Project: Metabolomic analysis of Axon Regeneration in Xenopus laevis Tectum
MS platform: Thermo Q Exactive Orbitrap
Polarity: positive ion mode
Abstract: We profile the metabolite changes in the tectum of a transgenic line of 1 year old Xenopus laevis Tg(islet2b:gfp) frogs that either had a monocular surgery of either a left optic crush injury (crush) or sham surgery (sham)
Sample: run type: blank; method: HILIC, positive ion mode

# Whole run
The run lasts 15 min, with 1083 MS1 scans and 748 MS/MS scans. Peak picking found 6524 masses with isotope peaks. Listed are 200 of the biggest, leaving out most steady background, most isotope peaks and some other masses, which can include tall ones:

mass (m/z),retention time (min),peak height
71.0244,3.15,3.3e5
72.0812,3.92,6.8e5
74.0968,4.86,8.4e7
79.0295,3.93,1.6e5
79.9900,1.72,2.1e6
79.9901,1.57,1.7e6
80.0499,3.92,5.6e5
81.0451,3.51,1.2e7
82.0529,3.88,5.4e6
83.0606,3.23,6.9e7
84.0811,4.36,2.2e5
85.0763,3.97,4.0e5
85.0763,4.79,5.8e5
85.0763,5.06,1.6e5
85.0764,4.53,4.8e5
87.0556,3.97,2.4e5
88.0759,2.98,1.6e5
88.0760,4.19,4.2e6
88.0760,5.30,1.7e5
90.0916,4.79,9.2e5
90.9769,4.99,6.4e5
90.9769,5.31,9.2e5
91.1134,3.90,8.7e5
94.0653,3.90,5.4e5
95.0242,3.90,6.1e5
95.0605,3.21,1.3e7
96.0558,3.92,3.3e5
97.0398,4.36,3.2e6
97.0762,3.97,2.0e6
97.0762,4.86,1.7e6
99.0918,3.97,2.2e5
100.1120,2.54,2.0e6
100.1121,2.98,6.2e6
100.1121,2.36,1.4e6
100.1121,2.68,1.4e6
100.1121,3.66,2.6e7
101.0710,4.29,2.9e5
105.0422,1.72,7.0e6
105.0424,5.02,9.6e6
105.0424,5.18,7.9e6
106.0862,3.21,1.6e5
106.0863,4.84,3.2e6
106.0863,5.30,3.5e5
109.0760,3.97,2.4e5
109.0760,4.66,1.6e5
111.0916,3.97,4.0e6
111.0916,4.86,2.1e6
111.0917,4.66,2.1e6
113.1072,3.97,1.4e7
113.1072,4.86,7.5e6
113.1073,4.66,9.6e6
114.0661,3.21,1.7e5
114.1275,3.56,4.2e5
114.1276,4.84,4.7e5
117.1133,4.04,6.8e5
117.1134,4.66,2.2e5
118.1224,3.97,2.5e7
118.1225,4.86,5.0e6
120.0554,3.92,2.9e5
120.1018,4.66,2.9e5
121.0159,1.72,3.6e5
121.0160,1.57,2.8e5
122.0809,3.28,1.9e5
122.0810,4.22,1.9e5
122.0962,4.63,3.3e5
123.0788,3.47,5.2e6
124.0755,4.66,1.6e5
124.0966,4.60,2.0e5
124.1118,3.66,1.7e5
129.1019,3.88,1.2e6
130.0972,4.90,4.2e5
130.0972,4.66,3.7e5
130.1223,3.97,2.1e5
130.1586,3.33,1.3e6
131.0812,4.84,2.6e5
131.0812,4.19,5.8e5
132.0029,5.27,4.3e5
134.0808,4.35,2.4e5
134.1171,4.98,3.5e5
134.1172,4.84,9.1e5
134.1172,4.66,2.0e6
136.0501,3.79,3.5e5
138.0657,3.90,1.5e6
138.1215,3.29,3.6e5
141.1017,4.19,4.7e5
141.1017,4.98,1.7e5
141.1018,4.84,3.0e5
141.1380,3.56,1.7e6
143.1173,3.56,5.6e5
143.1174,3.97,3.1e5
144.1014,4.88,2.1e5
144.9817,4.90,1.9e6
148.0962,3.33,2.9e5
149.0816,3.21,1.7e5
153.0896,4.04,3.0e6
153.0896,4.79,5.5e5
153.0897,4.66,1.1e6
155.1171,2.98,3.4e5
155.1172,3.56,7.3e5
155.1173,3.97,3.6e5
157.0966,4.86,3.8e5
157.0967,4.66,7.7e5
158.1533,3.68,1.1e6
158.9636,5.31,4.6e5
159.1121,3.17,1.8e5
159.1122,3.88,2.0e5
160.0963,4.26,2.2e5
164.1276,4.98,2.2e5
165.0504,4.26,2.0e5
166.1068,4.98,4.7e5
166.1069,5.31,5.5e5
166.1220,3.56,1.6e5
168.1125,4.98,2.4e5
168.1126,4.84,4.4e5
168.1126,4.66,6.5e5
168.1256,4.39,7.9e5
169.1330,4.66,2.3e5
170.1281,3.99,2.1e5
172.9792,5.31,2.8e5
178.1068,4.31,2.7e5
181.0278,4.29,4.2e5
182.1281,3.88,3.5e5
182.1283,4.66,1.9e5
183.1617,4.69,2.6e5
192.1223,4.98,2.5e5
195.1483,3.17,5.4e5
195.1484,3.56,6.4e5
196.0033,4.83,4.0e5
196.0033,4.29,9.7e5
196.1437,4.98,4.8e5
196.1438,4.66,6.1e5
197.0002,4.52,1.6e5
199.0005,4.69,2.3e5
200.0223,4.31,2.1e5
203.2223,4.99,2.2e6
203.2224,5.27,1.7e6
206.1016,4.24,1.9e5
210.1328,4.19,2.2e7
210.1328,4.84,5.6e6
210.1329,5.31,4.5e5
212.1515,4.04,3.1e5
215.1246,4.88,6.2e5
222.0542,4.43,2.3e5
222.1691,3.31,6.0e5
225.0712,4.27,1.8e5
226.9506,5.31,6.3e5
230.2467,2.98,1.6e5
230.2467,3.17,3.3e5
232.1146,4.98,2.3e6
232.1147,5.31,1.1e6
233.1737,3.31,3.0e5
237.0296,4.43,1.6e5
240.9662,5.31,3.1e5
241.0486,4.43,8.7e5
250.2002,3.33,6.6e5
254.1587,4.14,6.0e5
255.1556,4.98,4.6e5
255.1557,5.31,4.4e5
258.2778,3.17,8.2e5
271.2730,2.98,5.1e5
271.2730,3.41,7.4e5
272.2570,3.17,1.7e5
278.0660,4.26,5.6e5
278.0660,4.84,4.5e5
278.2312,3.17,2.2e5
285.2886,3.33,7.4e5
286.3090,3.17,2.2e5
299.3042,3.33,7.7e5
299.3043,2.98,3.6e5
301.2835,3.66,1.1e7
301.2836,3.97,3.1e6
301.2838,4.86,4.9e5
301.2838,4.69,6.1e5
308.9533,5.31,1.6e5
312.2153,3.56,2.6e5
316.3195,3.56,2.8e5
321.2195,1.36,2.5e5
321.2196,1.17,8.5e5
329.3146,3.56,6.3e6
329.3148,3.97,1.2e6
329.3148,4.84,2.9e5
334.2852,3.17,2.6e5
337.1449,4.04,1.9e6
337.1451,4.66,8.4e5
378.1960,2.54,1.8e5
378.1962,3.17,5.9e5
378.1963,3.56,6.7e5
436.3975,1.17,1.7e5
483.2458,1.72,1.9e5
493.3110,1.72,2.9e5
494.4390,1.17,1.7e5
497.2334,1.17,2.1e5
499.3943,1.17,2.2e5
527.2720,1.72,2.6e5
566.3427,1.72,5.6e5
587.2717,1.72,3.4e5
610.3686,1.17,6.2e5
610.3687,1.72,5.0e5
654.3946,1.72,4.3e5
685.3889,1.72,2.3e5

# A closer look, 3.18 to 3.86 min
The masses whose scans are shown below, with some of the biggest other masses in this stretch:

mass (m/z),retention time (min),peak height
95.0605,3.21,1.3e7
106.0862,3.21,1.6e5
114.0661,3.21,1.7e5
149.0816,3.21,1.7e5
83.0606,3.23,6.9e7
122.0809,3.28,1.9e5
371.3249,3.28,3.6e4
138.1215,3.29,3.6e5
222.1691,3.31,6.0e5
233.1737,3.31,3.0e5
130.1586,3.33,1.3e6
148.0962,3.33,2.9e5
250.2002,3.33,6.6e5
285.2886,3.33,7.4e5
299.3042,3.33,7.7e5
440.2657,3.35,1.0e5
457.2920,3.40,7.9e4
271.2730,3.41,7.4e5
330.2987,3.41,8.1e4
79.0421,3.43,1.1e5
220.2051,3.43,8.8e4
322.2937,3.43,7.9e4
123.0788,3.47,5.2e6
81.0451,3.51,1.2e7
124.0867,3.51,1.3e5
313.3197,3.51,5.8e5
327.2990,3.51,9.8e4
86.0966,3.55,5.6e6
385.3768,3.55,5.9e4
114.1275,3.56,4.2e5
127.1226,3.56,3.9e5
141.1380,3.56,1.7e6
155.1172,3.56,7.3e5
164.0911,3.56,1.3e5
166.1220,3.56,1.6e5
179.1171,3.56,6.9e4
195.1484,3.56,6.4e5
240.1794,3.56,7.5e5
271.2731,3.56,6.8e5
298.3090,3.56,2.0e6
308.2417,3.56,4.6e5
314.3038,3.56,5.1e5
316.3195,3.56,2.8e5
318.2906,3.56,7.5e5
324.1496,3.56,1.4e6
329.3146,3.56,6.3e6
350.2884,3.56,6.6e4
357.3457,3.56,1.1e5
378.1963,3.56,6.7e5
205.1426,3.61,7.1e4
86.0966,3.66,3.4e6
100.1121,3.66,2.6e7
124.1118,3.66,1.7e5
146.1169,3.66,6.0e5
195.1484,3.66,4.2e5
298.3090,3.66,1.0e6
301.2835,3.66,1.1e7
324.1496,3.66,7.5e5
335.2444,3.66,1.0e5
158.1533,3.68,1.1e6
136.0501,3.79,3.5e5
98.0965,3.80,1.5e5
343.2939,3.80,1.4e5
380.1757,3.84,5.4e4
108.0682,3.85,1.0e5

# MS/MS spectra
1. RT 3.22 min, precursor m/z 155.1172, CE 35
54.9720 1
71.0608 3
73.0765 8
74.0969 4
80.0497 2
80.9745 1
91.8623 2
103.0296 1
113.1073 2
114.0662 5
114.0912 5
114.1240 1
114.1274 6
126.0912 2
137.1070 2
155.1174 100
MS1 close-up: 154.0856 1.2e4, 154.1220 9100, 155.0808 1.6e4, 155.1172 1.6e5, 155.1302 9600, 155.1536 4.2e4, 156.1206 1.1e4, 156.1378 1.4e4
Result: Best ion formula, uncertain: C8H15N2O+. (p = 0.72).
Annotated peaks: 71.0608 = C3H7N2+ (loss of C5H8O); 73.0765 = C3H9N2+ (loss of C5H6O); 74.0969 = C4H12N+ (loss of C4H3NO); 80.0497 = C5H6N+ (loss of C3H9NO); 113.1073 = C6H13N2+ (loss of C2H2O); 114.0912 = C6H12NO+ (loss of C2H3N); 126.0912 = C7H12NO+ (loss of CH3N); 137.1070 = C8H13N2+ (loss of H2O); 155.1174 = precursor

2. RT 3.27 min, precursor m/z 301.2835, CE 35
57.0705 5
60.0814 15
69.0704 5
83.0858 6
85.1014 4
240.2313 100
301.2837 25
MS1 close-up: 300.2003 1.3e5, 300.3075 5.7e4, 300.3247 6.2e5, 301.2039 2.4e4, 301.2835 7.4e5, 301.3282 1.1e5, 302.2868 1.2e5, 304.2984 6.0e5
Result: Likely lauramidopropyl dimethylamine oxide, CCCCCCCCCCCC(=O)NCCC[N+](C)(C)[O-] or a close isomer (C17H36N2O2, [M+H]+). (p = 0.75).
Annotated peaks: 57.0705 = C4H9+; 60.0814 = C3H10N+; 69.0704 = C5H9+; 83.0858 = C6H11+; 85.1014 = C6H13+; 240.2313 = C15H30NO+ (loss of C2H7NO); 301.2837 = precursor

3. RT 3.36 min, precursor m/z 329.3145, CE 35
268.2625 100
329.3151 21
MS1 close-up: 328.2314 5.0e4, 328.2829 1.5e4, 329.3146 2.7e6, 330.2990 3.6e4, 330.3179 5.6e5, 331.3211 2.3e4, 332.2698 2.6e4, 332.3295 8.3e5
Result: [M+H]+ of C19H40N2O2; a weak lead is N,N-dimethyl-3-(tetradecanoylamino)propan-1-amine oxide, CCCCCCCCCCCCCC(=O)NCCC[N+](C)(C)[O-] or something close to it. (p = 0.58). Class: Fatty Acyls.
Annotated peaks: 268.2625 = C17H34NO+ (loss of C2H7NO); 329.3151 = precursor

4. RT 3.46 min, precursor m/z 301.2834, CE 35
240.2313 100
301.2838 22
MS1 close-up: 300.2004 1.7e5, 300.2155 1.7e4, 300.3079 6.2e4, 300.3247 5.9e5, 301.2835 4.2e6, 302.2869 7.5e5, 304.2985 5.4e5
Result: Likely lauramidopropyl dimethylamine oxide, CCCCCCCCCCCC(=O)NCCC[N+](C)(C)[O-] or a close isomer (C17H36N2O2, [M+H]+). (p = 0.77). Class: Fatty Acyls.
Annotated peaks: 240.2313 = C15H30NO+ (loss of C2H7NO); 301.2838 = precursor

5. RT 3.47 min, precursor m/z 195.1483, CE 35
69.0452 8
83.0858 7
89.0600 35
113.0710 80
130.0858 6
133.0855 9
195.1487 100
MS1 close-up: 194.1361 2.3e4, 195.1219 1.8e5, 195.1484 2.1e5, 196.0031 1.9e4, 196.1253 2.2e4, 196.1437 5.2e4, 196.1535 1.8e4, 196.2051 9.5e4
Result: No annotation.

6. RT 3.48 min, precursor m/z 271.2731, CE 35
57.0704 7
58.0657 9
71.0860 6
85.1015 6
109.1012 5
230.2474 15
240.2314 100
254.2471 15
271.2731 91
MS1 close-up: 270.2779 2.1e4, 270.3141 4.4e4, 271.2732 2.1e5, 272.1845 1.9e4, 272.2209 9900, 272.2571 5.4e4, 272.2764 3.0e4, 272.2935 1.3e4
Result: [M+H]+ of C16H34N2O; a weak lead is N-[3-(methylamino)propyl]dodecanamide, CCCCCCCCCCCC(=O)NCCCNC or something close to it. (p = 0.63).
Annotated peaks: 57.0704 = C4H9+; 58.0657 = C3H8N+; 71.0860 = C5H11+; 85.1015 = C6H13+; 109.1012 = C8H13+; 230.2474 = C14H32NO+ (loss of C2H3N); 240.2314 = C15H30NO+ (loss of CH5N); 254.2471 = C16H32NO+ (loss of NH3); 271.2731 = precursor

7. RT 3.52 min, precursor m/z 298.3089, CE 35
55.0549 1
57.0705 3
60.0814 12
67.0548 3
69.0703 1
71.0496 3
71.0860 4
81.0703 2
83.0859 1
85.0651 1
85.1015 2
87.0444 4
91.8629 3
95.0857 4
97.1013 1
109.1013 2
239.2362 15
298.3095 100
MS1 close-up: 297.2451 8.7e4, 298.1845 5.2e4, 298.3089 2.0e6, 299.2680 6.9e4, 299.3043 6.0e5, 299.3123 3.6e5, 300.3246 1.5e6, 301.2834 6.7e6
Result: Likely formula C19H40NO ([M]+, ion C19H40NO+). (p = 0.75).
Annotated peaks: 55.0549 = C4H7+; 57.0705 = C4H9+; 60.0814 = C3H10N+; 67.0548 = C5H7+; 69.0703 = C5H9+; 71.0496 = C4H7O+; 71.0860 = C5H11+; 81.0703 = C6H9+; 83.0859 = C6H11+; 85.0651 = C5H9O+; 85.1015 = C6H13+; 95.0857 = C7H11+; 97.1013 = C7H13+; 109.1013 = C8H13+; 239.2362 = C16H31O+ (loss of C3H9N); 298.3095 = precursor
Candidates for C19H40NO [M]+, with the chance of each: CCCCCCCCCCCCC(=O)CCC[N+](C)(C)C (in silico) (0.15); trimethyl(5-oxohexadecyl)azanium, CCCCCCCCCCCC(=O)CCCC[N+](C)(C)C (0.05); not listed (0.80)

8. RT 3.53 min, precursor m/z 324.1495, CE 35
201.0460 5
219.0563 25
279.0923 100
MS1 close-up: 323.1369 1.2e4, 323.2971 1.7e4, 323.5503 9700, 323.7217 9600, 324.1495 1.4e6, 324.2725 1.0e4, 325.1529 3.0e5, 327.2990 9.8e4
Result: Best ion formula, uncertain: C20H23NOP+. (p = 0.59).
Annotated peaks: 201.0460 = C12H10OP+; 279.0923 = C18H16OP+ (loss of C2H7N)

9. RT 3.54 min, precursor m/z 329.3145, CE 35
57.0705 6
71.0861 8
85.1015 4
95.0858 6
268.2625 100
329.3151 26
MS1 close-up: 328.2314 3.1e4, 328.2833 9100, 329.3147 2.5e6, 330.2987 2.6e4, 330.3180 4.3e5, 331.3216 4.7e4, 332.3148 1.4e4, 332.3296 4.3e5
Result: [M+H]+ of C19H40N2O2; a weak lead is N,N-dimethyl-3-(tetradecanoylamino)propan-1-amine oxide, CCCCCCCCCCCCCC(=O)NCCC[N+](C)(C)[O-] or something close to it. (p = 0.57). Class: Fatty Acyls.
Annotated peaks: 57.0705 = C4H9+; 71.0861 = C5H11+; 85.1015 = C6H13+; 95.0858 = C7H11+; 268.2625 = C17H34NO+ (loss of C2H7NO); 329.3151 = precursor

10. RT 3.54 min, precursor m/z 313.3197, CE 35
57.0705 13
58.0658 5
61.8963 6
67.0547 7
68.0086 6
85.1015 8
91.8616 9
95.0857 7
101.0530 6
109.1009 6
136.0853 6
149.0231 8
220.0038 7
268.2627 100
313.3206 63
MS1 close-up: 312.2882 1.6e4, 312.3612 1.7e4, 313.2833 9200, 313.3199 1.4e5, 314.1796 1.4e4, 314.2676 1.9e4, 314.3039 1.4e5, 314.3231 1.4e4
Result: Likely formula C19H40N2O ([M+H]+, ion C19H41N2O+). (p = 0.82).
Annotated peaks: 57.0705 = C4H9+; 58.0658 = C3H8N+; 67.0547 = C5H7+; 85.1015 = C6H13+; 95.0857 = C7H11+; 109.1009 = C8H13+; 268.2627 = C17H34NO+ (loss of C2H7N); 313.3206 = precursor
Candidates for C19H40N2O [M+H]+, with the chance of each: N-[3-(dimethylamino)propyl]tetradecanamide, CCCCCCCCCCCCCC(=O)NCCCN(C)C (0.13); not listed (0.87)

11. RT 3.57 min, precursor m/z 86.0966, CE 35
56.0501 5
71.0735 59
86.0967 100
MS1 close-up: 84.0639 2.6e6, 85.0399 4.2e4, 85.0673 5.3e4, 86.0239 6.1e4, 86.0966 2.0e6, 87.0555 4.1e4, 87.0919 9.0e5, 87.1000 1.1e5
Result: Best ion formula, uncertain: C5H12N+. (p = 0.84).
Annotated peaks: 56.0501 = C3H6N+ (loss of C2H6); 86.0967 = precursor
Candidates, with the chance of each: n,n,n-trimethylethenaminium, C=C[N+](C)(C)C as [M]+ (0.17); diethyl(methanidylidene)azanium, [CH-]=[N+](CC)CC as [M+H]+ (0.07); N-ethenyl-N-methylethanamine, C=CN(C)CC as [M+H]+ (0.03); not listed (0.73)

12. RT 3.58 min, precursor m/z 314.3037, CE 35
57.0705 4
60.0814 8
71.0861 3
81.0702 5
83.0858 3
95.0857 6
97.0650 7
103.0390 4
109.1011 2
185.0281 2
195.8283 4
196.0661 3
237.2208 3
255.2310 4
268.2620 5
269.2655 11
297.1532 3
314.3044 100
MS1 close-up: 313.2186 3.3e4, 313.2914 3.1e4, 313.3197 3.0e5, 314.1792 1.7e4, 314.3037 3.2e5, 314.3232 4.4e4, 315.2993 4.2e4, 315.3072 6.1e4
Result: Losses from the precursor: C2H6O to 268.2620, C3H9N to 255.2310.

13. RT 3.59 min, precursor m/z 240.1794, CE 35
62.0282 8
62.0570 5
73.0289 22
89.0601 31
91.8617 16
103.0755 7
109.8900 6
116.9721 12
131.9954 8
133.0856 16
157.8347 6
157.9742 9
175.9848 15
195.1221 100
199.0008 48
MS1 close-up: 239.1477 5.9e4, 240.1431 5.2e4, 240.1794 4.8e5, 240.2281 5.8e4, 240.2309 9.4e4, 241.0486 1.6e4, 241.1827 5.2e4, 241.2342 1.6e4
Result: Best ion formula, uncertain: C10H26NO5+. The call may need more than this one scan. (p = 0.71).
Annotated peaks: 73.0289 = C3H5O2+; 89.0601 = C4H9O2+; 103.0755 = C5H11O2+; 195.1221 = C8H19O5+ (loss of C2H7N)
Candidates for C10H22O5 [M+NH4]+, with the chance of each: Tetraglyme, COCCOCCOCCOCCOC (0.18); not listed (0.82)

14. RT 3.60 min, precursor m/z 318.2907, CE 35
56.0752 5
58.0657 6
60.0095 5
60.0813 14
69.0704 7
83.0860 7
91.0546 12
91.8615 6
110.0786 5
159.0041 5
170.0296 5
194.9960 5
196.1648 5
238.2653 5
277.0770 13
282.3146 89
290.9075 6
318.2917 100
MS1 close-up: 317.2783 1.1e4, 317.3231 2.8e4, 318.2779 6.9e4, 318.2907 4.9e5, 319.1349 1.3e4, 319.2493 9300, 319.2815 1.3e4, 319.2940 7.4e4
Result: Losses from the precursor: HCl to 282.3146. Ranked ion formulas (unconfirmed): C19H41ClN+, score 0.13.

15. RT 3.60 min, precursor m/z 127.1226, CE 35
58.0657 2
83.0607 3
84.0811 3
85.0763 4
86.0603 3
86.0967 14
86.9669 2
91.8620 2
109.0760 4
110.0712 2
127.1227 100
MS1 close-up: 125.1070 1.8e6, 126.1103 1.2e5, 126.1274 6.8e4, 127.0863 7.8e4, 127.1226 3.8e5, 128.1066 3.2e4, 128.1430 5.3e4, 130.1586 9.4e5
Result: Ion formula C7H15N2+; adduct and structure open. (p = 0.94).
Annotated peaks: 58.0657 = C3H8N+ (loss of C4H7N); 83.0607 = C4H7N2+ (loss of C3H8); 84.0811 = C5H10N+ (loss of C2H5N); 85.0763 = C4H9N2+ (loss of C3H6); 86.0967 = C5H12N+ (loss of C2H3N); 127.1227 = precursor

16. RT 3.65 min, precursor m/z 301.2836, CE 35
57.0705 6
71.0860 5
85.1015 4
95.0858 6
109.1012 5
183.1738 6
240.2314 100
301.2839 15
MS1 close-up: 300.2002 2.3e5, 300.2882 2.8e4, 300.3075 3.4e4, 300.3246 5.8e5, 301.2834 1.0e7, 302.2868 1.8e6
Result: Likely lauramidopropyl dimethylamine oxide, CCCCCCCCCCCC(=O)NCCC[N+](C)(C)[O-] or a close isomer (C17H36N2O2, [M+H]+). (p = 0.77). Class: Fatty Acyls.
Annotated peaks: 57.0705 = C4H9+; 71.0860 = C5H11+; 85.1015 = C6H13+; 95.0858 = C7H11+; 109.1012 = C8H13+; 183.1738 = C12H23O+; 240.2314 = C15H30NO+ (loss of C2H7NO); 301.2839 = precursor

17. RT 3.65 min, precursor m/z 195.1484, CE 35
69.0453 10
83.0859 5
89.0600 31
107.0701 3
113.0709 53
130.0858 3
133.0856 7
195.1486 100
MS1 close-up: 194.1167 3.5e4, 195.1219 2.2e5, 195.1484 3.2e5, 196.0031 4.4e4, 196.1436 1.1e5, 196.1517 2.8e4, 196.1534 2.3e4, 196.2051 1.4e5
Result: No confident match or formula.

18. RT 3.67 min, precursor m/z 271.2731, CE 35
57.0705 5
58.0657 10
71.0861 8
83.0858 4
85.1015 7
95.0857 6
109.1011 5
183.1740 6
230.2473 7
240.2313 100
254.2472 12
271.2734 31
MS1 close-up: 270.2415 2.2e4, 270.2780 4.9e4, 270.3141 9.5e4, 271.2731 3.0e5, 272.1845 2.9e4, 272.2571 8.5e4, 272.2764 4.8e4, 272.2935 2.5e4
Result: [M+H]+ of C16H34N2O; a weak lead is N-[3-(methylamino)propyl]dodecanamide, CCCCCCCCCCCC(=O)NCCCNC or something close to it. (p = 0.62).
Annotated peaks: 57.0705 = C4H9+; 58.0657 = C3H8N+; 71.0861 = C5H11+; 83.0858 = C6H11+; 85.1015 = C6H13+; 95.0857 = C7H11+; 109.1011 = C8H13+; 183.1740 = C12H23O+ (loss of C4H12N2); 230.2473 = C14H32NO+ (loss of C2H3N); 240.2313 = C15H30NO+ (loss of CH5N); 254.2472 = C16H32NO+ (loss of NH3); 271.2734 = precursor

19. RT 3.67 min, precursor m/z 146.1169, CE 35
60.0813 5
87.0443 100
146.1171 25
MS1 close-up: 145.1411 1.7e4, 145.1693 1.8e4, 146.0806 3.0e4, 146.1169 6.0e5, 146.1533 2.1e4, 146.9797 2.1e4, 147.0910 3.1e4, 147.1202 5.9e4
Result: Tentatively Acetylcholine, CC(=O)OCC[N+](C)(C)C (C7H16NO2, [M]+). (p = 0.52). Class: Organonitrogen compounds.
Annotated peaks: 60.0813 = C3H10N+ (loss of C4H6O2); 87.0443 = C4H7O2+ (loss of C3H9N); 146.1171 = precursor
Candidates for C7H16NO2 [M]+, with the chance of each: Acetylcholine, CC(=O)OCC[N+](C)(C)C (0.52); Deoxycarnitine, C[N+](C)(C)CCCC(=O)O (0.05); not listed (0.43)

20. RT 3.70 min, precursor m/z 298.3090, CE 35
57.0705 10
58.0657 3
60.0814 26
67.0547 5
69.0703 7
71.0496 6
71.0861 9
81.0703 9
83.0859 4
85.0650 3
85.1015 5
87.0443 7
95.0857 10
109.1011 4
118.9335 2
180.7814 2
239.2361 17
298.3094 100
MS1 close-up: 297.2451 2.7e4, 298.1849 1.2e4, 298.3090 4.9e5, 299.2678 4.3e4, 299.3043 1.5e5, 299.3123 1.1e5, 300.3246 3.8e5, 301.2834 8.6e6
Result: Likely formula C19H40NO ([M]+, ion C19H40NO+). (p = 0.75).
Annotated peaks: 57.0705 = C4H9+; 58.0657 = C3H8N+; 60.0814 = C3H10N+; 67.0547 = C5H7+; 69.0703 = C5H9+; 71.0496 = C4H7O+; 71.0861 = C5H11+; 81.0703 = C6H9+; 83.0859 = C6H11+; 85.0650 = C5H9O+; 85.1015 = C6H13+; 95.0857 = C7H11+; 109.1011 = C8H13+; 239.2361 = C16H31O+ (loss of C3H9N); 298.3094 = precursor
Candidates for C19H40NO [M]+, with the chance of each: CCCCCCCCCCCCC(=O)CCC[N+](C)(C)C (in silico) (0.15); trimethyl(5-oxohexadecyl)azanium, CCCCCCCCCCCC(=O)CCCC[N+](C)(C)C (0.05); not listed (0.80)

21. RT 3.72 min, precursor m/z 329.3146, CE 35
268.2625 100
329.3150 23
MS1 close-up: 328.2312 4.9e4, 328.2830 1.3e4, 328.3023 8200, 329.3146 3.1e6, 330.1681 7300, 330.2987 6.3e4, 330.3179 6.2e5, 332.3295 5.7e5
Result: Likely N,N-dimethyl-3-(tetradecanoylamino)propan-1-amine oxide, CCCCCCCCCCCCCC(=O)NCCC[N+](C)(C)[O-] or a close isomer (C19H40N2O2, [M+H]+). (p = 0.78). Class: Fatty Acyls.
Annotated peaks: 268.2625 = C17H34NO+ (loss of C2H7NO); 329.3150 = precursor

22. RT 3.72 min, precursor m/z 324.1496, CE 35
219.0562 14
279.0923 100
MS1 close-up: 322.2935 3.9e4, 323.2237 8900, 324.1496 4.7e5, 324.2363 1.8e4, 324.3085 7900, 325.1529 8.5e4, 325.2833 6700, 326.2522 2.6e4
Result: Best ion formula, uncertain: C20H23NOP+. (p = 0.59).
Annotated peaks: 279.0923 = C18H16OP+ (loss of C2H7N)

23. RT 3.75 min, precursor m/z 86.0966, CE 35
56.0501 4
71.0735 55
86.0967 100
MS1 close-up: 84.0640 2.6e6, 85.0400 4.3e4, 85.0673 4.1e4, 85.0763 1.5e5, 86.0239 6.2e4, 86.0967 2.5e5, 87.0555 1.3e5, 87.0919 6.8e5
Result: Best ion formula, uncertain: C5H12N+. (p = 0.84).
Annotated peaks: 56.0501 = C3H6N+ (loss of C2H6); 86.0967 = precursor
Candidates, with the chance of each: n,n,n-trimethylethenaminium, C=C[N+](C)(C)C as [M]+ (0.17); diethyl(methanidylidene)azanium, [CH-]=[N+](CC)CC as [M+H]+ (0.07); N-ethenyl-N-methylethanamine, C=CN(C)CC as [M+H]+ (0.03); not listed (0.73)

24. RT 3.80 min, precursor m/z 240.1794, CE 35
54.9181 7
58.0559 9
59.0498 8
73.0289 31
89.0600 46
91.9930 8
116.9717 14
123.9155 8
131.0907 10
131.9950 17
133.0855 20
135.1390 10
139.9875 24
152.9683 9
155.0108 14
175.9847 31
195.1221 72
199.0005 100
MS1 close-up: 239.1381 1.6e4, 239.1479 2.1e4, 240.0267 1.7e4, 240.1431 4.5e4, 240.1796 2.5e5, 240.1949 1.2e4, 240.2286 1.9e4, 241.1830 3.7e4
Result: Ion formula C10H26NO5+; adduct and structure open. This scan alone may not settle the call. Some main peaks are unassigned, so the spectrum may be mixed.

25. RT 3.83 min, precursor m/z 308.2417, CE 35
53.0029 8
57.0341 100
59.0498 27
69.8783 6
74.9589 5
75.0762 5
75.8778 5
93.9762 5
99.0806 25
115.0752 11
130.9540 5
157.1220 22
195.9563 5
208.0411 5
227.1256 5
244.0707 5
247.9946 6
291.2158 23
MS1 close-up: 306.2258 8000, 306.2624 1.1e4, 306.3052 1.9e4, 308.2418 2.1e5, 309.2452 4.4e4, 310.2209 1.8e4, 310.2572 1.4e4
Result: Likely formula C15H30O5 ([M+NH4]+, ion C15H34NO5+). (p = 0.94).
Annotated peaks: 53.0029 = C3HO+; 57.0341 = C3H5O+; 59.0498 = C3H7O+; 99.0806 = C6H11O+; 115.0752 = C6H11O2+; 157.1220 = C9H17O2+; 291.2158 = C15H31O5+ (loss of NH3)
Candidates for C15H30O5 [M+NH4]+, with the chance of each: C=CCOCC(C)OCC(C)OCC(C)OCC(C)O (0.44); 2-[2-[2-(2-prop-2-enoxypropoxy)propoxy]propoxy]propan-1-ol, C=CCOC(C)COC(C)COC(C)COC(C)CO (0.09); CC1COC(C)COC(C)COC(C)COC(C)CO1 (in silico) (0.03); not listed (0.44)

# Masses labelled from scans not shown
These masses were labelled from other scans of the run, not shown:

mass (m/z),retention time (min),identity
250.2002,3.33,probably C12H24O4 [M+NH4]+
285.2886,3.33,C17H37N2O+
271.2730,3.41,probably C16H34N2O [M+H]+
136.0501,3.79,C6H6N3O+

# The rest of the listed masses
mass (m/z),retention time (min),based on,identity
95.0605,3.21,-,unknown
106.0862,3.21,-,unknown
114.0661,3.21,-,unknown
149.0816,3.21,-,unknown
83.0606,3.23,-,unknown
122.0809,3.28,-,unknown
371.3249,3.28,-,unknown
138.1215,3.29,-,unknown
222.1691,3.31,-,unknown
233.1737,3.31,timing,probably [M+H]+ of the molecule that gives 250.2002 (C12H24O4)
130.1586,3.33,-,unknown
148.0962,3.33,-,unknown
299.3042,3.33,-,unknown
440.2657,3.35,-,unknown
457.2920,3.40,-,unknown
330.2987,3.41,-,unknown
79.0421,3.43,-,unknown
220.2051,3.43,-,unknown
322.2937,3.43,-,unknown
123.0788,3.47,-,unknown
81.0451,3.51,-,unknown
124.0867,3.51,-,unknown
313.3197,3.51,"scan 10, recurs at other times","probably C19H40N2O [M+H]+ (perhaps background, or a peak's tail)"
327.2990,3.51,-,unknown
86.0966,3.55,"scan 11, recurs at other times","tentatively C5H12N+ (perhaps background, or a peak's tail)"
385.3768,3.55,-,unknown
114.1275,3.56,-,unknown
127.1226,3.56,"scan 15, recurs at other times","C7H15N2+ (perhaps background, or a peak's tail)"
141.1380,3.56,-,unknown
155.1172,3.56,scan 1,tentatively C8H15N2O+
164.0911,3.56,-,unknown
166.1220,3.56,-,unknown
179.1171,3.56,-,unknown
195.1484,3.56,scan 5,unknown
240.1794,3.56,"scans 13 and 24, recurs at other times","tentatively C10H26NO5+ (perhaps background, or a peak's tail)"
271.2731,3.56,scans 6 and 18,"tentatively N-[3-(methylamino)propyl]dodecanamide or an isomer, C16H34N2O [M+H]+, usually a lab contaminant"
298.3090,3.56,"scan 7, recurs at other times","probably C19H40NO [M]+ (perhaps background, or a peak's tail)"
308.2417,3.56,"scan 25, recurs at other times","probably C15H30O5 [M+NH4]+ (perhaps background, or a peak's tail)"
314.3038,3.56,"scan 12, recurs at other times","unknown (perhaps background, or a peak's tail)"
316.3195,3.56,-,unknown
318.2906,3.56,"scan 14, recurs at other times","unknown (perhaps background, or a peak's tail)"
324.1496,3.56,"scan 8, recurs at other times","tentatively C20H23NOP+ (perhaps background, or a peak's tail)"
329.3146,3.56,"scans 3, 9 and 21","likely N,N-dimethyl-3-(tetradecanoylamino)propan-1-amine oxide or an isomer, C19H40N2O2 [M+H]+, usually a lab contaminant"
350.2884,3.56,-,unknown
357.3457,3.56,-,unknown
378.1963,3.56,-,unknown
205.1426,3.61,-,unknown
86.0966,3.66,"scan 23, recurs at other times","tentatively C5H12N+ (perhaps background, or a peak's tail)"
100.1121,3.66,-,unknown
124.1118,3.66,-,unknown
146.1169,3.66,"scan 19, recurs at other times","tentatively Acetylcholine, C7H16NO2 [M]+ (perhaps background, or a peak's tail)"
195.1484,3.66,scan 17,unknown
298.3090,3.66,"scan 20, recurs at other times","probably C19H40NO [M]+ (perhaps background, or a peak's tail)"
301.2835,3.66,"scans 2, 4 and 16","likely lauramidopropyl dimethylamine oxide or an isomer, C17H36N2O2 [M+H]+, usually a lab contaminant"
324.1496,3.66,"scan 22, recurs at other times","tentatively C20H23NOP+ (perhaps background, or a peak's tail)"
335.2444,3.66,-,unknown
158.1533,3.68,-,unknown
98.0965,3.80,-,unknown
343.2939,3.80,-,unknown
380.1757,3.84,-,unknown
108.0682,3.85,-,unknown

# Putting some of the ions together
- At 3.33 min, 2 masses probably come from one molecule, C12H24O4: 250.2002 [M+NH4]+ and 233.1737 [M+H]+.